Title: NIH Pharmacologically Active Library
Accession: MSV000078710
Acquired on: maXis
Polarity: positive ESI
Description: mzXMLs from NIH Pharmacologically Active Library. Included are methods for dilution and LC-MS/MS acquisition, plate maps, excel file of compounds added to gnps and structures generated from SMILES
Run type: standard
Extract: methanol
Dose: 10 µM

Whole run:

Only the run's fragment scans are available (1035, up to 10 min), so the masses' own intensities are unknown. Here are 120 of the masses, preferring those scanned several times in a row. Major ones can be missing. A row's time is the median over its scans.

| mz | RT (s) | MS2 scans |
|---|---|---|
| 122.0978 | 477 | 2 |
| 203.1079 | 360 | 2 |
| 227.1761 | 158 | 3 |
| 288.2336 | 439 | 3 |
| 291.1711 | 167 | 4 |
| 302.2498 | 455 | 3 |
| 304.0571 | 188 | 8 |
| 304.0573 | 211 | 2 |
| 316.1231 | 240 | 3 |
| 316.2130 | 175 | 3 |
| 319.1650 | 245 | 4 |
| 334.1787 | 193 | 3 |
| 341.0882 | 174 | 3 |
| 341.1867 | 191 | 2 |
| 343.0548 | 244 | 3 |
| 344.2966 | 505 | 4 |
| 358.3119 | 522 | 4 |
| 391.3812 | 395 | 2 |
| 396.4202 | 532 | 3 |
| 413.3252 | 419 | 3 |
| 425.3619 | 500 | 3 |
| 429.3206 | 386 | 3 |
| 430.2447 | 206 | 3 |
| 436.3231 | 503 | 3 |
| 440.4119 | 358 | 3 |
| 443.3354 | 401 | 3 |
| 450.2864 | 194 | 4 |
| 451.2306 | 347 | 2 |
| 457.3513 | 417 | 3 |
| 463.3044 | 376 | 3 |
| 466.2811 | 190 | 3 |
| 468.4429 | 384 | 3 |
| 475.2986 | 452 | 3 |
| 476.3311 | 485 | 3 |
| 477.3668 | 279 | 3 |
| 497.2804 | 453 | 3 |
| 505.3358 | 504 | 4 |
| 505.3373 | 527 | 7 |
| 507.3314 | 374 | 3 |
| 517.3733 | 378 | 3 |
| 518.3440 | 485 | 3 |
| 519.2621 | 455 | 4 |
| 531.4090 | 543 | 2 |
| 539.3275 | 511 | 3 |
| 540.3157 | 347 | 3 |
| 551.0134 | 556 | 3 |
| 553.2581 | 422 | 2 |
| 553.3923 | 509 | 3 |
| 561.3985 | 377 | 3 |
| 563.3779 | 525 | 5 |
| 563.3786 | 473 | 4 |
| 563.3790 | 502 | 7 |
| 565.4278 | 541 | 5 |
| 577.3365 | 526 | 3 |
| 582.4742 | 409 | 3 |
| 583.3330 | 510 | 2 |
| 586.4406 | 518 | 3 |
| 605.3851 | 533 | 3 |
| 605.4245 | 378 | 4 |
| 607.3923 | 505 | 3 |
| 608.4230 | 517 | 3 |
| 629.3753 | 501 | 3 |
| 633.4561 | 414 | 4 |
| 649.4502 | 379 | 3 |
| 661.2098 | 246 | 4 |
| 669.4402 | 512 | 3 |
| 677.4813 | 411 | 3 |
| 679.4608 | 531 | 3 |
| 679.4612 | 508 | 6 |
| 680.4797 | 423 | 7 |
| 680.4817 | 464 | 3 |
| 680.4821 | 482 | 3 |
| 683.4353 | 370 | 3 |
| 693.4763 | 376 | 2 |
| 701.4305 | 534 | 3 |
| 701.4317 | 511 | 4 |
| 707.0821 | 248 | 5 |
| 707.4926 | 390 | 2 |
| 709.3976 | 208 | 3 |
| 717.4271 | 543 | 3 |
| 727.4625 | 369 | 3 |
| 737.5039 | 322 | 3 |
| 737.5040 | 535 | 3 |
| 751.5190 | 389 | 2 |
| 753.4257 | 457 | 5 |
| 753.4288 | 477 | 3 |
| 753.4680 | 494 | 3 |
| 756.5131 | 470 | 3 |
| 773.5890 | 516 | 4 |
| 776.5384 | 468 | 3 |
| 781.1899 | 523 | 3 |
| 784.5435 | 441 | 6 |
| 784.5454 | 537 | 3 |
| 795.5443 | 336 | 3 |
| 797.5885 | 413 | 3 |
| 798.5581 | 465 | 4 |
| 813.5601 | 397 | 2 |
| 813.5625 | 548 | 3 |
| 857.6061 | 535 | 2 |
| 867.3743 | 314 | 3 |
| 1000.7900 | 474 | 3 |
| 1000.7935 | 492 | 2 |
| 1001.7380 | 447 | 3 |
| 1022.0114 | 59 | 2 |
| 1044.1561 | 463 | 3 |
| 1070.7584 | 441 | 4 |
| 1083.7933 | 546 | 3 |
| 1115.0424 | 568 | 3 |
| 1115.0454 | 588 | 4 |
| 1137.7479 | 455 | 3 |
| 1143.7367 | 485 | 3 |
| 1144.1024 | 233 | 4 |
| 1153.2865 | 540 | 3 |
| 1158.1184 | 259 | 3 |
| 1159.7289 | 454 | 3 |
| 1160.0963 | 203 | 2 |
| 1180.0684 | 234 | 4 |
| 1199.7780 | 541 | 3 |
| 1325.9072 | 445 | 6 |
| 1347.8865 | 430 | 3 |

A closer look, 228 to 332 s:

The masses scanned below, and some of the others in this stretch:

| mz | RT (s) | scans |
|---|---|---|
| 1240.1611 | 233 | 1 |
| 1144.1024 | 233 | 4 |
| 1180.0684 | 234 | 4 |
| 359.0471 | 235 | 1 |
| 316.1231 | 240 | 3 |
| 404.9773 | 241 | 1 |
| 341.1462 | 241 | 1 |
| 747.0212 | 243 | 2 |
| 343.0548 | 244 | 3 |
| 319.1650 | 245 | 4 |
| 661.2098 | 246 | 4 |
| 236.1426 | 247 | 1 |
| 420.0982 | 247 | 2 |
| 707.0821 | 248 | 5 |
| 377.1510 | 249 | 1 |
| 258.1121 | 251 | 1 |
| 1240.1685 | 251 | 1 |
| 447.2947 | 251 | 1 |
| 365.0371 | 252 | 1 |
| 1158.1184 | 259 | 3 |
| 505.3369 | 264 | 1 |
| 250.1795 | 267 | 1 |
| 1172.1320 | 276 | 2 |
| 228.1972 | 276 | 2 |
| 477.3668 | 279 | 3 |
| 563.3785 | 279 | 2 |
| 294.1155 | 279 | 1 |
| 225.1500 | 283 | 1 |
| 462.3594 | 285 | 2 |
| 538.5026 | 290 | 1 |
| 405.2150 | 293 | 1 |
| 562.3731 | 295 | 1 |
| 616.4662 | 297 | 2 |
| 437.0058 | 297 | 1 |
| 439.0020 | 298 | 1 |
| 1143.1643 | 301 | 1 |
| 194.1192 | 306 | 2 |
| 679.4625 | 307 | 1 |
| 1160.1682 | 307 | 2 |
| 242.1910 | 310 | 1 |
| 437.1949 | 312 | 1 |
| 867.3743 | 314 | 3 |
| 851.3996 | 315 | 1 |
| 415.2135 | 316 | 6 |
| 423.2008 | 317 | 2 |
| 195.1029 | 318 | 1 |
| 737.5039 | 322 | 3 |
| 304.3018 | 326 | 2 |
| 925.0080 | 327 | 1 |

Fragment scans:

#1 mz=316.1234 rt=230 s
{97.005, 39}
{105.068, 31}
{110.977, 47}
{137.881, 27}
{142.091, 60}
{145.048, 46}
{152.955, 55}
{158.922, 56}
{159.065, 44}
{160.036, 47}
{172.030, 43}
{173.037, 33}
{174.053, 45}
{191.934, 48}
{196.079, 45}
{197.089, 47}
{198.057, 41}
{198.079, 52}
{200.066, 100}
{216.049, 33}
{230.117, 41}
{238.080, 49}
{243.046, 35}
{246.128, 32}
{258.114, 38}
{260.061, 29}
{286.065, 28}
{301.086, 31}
Neutral losses: C4H8 to 260.061. Tentative composition C17H19ClN3O+. A better scan would help confirm this. Some main peaks are unassigned, so the spectrum may be mixed.

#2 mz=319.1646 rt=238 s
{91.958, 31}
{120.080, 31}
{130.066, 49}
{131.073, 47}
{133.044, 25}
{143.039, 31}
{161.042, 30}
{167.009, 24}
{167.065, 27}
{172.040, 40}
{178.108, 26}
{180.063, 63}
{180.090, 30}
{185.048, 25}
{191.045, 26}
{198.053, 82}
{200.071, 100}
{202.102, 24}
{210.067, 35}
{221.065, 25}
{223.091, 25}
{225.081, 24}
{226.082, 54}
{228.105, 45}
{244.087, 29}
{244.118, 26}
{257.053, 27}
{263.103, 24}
Neutral losses: C4H8 to 263.103. Ion formula C15H22F3N2O2+; adduct and structure open.

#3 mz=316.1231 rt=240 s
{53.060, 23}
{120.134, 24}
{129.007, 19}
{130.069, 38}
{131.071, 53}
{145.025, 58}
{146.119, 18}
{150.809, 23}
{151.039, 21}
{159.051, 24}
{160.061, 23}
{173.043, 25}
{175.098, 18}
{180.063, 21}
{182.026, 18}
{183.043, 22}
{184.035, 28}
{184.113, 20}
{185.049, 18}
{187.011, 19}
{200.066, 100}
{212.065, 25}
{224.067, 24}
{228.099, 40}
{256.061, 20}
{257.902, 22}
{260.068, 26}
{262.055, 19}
Tentative composition C17H19ClN3O+. A better scan would help confirm this. Some main peaks are unassigned, so the spectrum may be mixed.

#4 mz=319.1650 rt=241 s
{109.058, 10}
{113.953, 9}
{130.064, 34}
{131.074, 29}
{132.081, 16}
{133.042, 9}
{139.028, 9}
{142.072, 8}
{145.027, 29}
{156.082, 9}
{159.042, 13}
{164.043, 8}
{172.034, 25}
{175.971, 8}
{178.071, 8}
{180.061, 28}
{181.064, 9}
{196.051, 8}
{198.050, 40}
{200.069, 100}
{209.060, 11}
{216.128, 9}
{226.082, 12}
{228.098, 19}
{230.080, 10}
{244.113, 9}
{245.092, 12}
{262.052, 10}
Neutral losses: C3H9NO2 to 228.098. Assigned ions: 200.069 C10H9F3N+, 180.061 C7H9F3NO+. [M+H]+ of C15H21F3N2O2; best candidate, uncertain: Fluvoxamine, COCCCCC(=NOCCN)c1ccc(C(F)(F)F)cc1.
Possible structures for C15H21F3N2O2 [M+H]+ (probability):
  Fluvoxamine, COCCCCC(=NOCCN)c1ccc(C(F)(F)F)cc1: 61%
  something else: 39%

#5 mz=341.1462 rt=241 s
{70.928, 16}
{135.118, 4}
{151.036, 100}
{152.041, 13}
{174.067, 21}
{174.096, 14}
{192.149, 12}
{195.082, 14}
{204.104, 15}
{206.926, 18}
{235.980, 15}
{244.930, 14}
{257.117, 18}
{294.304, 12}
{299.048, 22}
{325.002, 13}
Elutes with scan 4, and the two masses fit one molecule, C15H21F3N2O2, as [M+H]+ there and [M+Na]+ here. [M+Na]+ of C15H21F3N2O2: Fluvoxamine, COCCCCC(=NOCCN)c1ccc(C(F)(F)F)cc1. This ion alone may not settle the call.

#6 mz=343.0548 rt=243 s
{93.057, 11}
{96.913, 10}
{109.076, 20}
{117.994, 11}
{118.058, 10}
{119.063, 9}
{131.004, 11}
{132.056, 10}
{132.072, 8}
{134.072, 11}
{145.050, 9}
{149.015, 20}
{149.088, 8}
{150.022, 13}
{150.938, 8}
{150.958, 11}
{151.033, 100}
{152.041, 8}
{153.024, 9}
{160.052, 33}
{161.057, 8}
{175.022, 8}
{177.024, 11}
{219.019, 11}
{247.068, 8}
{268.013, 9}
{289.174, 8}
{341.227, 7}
Peaks explained: 151.033 C7H7N2S+, 109.076 C6H9N2+. [M+H]+ of C12H14N4O4S2; best candidate, uncertain: COC(=O)NC(S)=Nc1ccccc1N=C(S)NC(=O)OC.
Possible structures for C12H14N4O4S2 [M+H]+ (probability):
  COC(=O)NC(S)=Nc1ccccc1N=C(S)NC(=O)OC: 61%
  something else: 39%

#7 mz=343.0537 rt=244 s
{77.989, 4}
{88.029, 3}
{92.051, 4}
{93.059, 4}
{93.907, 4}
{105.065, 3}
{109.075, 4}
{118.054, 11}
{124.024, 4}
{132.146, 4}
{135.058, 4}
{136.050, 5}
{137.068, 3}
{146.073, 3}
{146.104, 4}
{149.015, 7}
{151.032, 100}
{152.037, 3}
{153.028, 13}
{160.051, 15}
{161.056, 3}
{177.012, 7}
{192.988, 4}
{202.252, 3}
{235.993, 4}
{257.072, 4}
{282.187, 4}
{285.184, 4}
[M+H]+ of C12H14N4O4S2, probably COC(=O)NC(S)=Nc1ccccc1N=C(S)NC(=O)OC.
Possible structures for C12H14N4O4S2 [M+H]+ (probability):
  COC(=O)NC(S)=Nc1ccccc1N=C(S)NC(=O)OC: 77%
  CCOC(=O)NC(=S)Nc1ccccc1NC(=S)NC(=O)O: 10%
  something else: 13%

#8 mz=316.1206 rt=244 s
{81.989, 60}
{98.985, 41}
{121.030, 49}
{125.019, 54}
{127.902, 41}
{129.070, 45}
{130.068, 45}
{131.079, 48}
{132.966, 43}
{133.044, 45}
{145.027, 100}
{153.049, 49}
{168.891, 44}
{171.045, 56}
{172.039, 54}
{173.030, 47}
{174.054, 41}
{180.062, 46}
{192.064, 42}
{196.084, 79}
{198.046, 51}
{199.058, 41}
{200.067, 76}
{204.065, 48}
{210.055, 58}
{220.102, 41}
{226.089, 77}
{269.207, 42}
Tentative composition C17H19ClN3O+. A better scan would help confirm this. Some main peaks are unassigned, so the spectrum may be mixed.

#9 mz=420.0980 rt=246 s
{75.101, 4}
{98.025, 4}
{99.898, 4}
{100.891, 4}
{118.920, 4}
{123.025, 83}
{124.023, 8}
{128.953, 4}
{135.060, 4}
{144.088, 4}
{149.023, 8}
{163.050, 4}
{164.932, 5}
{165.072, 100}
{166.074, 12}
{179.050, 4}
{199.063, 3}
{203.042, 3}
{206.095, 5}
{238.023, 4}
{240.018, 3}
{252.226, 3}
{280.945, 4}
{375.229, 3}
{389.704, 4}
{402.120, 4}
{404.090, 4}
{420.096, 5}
Assigned ions: 165.072 C10H10FO+, 123.025 C7H4FO+. Ion formula C21H24BrFNO2+; adduct and structure open. Class: Organooxygen compounds.

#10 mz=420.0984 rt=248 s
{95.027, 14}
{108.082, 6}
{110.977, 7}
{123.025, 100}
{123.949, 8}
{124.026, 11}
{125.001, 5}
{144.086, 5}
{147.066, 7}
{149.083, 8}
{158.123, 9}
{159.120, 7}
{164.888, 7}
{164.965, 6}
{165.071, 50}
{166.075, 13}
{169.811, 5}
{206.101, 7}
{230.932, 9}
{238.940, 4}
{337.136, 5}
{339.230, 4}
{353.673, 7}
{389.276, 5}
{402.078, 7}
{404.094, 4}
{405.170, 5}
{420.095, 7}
Ion formula C21H24BrFNO2+; adduct and structure open. Class: Organooxygen compounds.

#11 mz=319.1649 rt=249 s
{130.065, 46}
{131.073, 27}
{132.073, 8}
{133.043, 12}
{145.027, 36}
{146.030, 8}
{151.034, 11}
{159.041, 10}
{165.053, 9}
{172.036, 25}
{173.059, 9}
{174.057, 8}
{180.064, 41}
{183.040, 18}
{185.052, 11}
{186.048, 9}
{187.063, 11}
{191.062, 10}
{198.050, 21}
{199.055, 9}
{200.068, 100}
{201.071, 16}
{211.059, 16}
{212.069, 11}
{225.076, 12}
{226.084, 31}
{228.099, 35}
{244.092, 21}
Comes out with scan 5, and the two masses fit one molecule, C15H21F3N2O2, as [M+Na]+ there and [M+H]+ here. Assigned product ions: 228.099 C12H13F3N+, 226.084 C12H11F3N+, 200.068 C10H9F3N+, 180.064 C7H9F3NO+. [M+H]+ of C15H21F3N2O2: Fluvoxamine, COCCCCC(=NOCCN)c1ccc(C(F)(F)F)cc1.
Possible structures for C15H21F3N2O2 [M+H]+ (probability):
  Fluvoxamine, COCCCCC(=NOCCN)c1ccc(C(F)(F)F)cc1: 96%
  something else: 4%

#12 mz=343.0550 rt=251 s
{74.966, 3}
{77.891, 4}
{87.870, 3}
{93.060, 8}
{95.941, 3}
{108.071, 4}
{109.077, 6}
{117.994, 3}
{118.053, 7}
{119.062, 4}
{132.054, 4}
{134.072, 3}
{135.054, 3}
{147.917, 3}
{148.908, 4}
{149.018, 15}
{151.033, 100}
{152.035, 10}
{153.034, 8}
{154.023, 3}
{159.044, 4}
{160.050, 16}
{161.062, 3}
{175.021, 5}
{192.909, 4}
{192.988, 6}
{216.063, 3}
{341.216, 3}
Assigned product ions: 160.050 C8H6N3O+, 151.033 C7H7N2S+. [M+H]+ of C12H14N4O4S2; best candidate, uncertain: COC(=O)NC(S)=Nc1ccccc1N=C(S)NC(=O)OC.
Possible structures for C12H14N4O4S2 [M+H]+ (probability):
  COC(=O)NC(S)=Nc1ccccc1N=C(S)NC(=O)OC: 61%
  something else: 39%

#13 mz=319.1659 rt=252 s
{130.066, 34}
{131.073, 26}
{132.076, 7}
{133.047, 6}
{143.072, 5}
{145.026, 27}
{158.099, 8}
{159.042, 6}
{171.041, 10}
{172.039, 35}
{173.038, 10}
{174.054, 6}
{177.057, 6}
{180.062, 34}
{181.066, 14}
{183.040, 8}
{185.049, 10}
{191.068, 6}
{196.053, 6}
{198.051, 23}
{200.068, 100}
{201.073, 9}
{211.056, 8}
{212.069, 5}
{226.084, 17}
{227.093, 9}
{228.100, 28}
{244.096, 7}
Appears at about the same time as scan 5, and together they fit one molecule, C15H21F3N2O2, as [M+Na]+ there and [M+H]+ here. Fragment formulas: 228.100 C12H13F3N+, 226.084 C12H11F3N+, 200.068 C10H9F3N+, 180.062 C7H9F3NO+. [M+H]+ of C15H21F3N2O2: Fluvoxamine, COCCCCC(=NOCCN)c1ccc(C(F)(F)F)cc1.
Possible structures for C15H21F3N2O2 [M+H]+ (probability):
  Fluvoxamine, COCCCCC(=NOCCN)c1ccc(C(F)(F)F)cc1: 97%
  something else: 3%

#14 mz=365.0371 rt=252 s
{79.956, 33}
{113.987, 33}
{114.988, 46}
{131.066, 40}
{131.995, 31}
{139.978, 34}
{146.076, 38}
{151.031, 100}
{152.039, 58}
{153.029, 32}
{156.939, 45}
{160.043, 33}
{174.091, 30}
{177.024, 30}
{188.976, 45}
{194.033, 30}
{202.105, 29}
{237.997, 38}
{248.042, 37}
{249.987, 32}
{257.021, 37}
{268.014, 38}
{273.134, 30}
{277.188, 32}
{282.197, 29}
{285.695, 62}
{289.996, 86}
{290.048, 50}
[M+Na]+ of C12H14N4O4S2; best candidate, uncertain: COC(=O)NC(S)=Nc1ccccc1N=C(S)NC(=O)OC.
Possible structures for C12H14N4O4S2 [M+Na]+ (probability):
  COC(=O)NC(S)=Nc1ccccc1N=C(S)NC(=O)OC: 61%
  something else: 39%

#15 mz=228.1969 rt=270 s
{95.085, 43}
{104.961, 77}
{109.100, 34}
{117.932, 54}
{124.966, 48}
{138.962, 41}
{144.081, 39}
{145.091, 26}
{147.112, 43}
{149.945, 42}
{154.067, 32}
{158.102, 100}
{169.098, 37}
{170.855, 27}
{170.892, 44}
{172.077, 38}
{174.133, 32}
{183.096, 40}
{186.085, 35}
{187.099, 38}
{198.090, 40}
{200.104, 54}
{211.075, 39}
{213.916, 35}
Tentative composition C13H26NO2+. A better scan would help confirm this. Some main peaks are unassigned, so the spectrum may be mixed.

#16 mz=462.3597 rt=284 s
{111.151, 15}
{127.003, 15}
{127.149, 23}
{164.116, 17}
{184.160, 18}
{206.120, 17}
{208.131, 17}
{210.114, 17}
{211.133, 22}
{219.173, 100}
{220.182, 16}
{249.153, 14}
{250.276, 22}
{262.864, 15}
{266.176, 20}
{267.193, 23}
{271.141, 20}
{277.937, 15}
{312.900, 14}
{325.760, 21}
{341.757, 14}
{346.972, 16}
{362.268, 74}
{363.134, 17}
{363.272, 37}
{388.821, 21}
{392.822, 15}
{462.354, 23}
Tentative composition C28H48NO4+. A better scan would help confirm this.

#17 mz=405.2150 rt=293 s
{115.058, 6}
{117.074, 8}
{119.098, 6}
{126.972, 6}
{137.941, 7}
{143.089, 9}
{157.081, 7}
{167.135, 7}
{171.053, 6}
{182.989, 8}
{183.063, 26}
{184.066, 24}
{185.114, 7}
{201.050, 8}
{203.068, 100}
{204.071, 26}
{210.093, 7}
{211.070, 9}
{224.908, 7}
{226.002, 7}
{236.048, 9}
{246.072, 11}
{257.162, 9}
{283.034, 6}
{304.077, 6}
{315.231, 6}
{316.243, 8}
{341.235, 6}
Assigned product ions: 246.072 C17H9FN+, 203.068 C13H9F2+, 201.050 C13H7F2+, 167.135 C7H17F2N2+. [M+H]+ of C26H26F2N2: flunarizine, Fc1ccc(C(c2ccc(F)cc2)N2CCN(CC=Cc3ccccc3)CC2)cc1.
Possible structures for C26H26F2N2 [M+H]+ (probability):
  flunarizine, Fc1ccc(C(c2ccc(F)cc2)N2CCN(CC=Cc3ccccc3)CC2)cc1: 100%
  something else: 0%

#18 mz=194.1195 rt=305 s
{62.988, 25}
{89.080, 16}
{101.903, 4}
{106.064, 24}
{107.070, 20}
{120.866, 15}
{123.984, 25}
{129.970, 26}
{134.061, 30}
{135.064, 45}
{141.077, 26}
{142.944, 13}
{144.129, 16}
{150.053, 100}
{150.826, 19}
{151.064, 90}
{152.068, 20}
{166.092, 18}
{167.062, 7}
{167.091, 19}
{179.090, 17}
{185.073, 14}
Fragments: 150.053 C8H8NO2+, 134.061 C8H8NO+, 106.064 C7H8N+. [M+H]+ of C11H15NO2; best candidate, uncertain: Ethyl 4-(dimethylamino)benzoate, CCOC(=O)c1ccc(N(C)C)cc1. Some main peaks are unassigned, so the spectrum may be mixed.

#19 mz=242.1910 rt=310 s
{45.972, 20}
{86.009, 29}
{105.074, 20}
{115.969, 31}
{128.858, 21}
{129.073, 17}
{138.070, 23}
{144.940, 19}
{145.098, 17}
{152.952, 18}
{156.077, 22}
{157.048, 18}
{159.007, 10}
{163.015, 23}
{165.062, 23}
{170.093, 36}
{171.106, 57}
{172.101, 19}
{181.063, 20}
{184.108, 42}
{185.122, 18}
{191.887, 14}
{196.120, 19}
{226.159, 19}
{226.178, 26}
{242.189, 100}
Tentative composition C17H24N+. Some main peaks are unassigned, so the spectrum may be mixed.

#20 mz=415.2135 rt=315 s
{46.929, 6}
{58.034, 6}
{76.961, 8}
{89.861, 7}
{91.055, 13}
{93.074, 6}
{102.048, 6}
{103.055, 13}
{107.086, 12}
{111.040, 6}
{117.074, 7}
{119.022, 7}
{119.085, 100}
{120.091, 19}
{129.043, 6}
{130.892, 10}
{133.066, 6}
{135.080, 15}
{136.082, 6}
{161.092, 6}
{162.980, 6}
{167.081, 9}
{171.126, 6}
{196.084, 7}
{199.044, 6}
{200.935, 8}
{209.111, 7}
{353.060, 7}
Tentative composition C24H31O6+.

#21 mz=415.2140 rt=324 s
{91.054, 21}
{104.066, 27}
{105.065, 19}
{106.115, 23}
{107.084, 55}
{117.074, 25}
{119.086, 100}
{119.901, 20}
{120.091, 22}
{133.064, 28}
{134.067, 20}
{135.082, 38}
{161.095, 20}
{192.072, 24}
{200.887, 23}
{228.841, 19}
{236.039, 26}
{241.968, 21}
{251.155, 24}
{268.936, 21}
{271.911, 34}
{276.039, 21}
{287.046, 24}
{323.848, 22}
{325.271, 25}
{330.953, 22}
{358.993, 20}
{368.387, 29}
Assigned ions: 161.095 C11H13O+, 135.082 C9H11O+, 133.064 C9H9O+, 119.086 C9H11+, 107.084 C8H11+, 91.054 C7H7+. Tentative composition C24H31O6+. Some main peaks are unassigned, so the spectrum may be mixed.

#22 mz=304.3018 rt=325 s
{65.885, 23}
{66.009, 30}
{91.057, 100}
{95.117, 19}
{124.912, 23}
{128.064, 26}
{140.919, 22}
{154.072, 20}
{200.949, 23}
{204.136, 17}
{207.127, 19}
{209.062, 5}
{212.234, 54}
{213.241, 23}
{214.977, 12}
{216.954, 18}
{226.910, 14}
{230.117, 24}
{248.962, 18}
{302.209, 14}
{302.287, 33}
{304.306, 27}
Tentative composition C21H38N+. Some main peaks are unassigned, so the spectrum may be mixed.

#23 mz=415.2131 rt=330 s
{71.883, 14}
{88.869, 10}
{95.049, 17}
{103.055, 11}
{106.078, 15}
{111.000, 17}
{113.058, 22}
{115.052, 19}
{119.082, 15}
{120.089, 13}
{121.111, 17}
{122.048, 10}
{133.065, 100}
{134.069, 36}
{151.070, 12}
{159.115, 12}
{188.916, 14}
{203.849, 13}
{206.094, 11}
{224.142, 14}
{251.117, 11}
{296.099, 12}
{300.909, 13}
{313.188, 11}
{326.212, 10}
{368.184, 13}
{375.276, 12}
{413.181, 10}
C22H32NaO6+; most likely C22H32O6 as [M+Na]+. No structure assigned. A better scan would help confirm this.
Possible structures for C22H32O6 [M+Na]+ (probability):
  CC(=O)OCC(=CC(=O)O)CCC1C(C=O)=CC(O)C2C(C)(C)CCCC12C: 24%
  something else: 76%

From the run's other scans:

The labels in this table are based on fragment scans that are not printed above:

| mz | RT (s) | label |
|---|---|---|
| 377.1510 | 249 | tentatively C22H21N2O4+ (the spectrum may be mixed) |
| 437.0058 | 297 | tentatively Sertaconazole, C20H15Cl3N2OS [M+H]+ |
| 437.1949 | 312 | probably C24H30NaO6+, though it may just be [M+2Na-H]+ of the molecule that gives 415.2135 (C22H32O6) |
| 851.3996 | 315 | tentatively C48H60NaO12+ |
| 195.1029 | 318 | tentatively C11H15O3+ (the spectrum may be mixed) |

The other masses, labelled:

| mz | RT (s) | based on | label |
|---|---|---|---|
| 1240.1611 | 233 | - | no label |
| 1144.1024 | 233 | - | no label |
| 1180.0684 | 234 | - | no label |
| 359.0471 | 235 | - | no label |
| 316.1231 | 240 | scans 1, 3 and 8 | tentatively C17H19ClN3O+ (the spectrum may be mixed) |
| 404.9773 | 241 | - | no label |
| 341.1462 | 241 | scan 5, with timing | probably [M+Na]+ of the molecule that gives 319.1650 (Fluvoxamine) |
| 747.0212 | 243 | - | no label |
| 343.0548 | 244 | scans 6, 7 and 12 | likely COC(=O)NC(S)=Nc1ccccc1N=C(S)NC(=O)OC, C12H14N4O4S2 [M+H]+ |
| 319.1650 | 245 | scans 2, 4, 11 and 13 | Fluvoxamine, C15H21F3N2O2 [M+H]+ |
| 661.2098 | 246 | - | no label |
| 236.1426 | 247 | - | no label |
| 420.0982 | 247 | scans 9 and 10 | C21H24BrFNO2+ |
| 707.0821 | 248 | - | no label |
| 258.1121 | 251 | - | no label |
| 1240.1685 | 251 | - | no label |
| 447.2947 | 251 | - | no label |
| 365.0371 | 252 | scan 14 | tentatively COC(=O)NC(S)=Nc1ccccc1N=C(S)NC(=O)OC, C12H14N4O4S2 [M+Na]+ |
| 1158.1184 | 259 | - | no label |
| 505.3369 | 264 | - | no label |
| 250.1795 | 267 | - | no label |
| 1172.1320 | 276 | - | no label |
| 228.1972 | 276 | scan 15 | tentatively C13H26NO2+ (the spectrum may be mixed) |
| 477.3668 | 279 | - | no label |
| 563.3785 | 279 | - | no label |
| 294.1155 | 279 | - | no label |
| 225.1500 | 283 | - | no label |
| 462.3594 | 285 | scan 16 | tentatively C28H48NO4+ |
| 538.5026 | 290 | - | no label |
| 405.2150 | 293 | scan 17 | flunarizine, C26H26F2N2 [M+H]+ |
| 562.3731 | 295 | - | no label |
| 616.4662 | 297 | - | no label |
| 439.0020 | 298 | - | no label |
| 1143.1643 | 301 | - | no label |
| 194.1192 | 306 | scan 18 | tentatively Ethyl 4-(dimethylamino)benzoate, C11H15NO2 [M+H]+ (the spectrum may be mixed) |
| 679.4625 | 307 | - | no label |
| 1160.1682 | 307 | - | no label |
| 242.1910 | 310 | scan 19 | tentatively C17H24N+ (the spectrum may be mixed) |
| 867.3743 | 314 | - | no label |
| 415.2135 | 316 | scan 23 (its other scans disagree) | probably C22H32O6 [M+Na]+ |
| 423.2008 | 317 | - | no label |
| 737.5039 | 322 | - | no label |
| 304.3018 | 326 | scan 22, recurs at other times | tentatively C21H38N+ (the spectrum may be mixed) (perhaps background, or a peak's tail) |
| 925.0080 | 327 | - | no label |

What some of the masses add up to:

- At 245 s, 2 masses probably come from one molecule, Fluvoxamine (C15H21F3N2O2): 319.1650 [M+H]+ and 341.1462 [M+Na]+.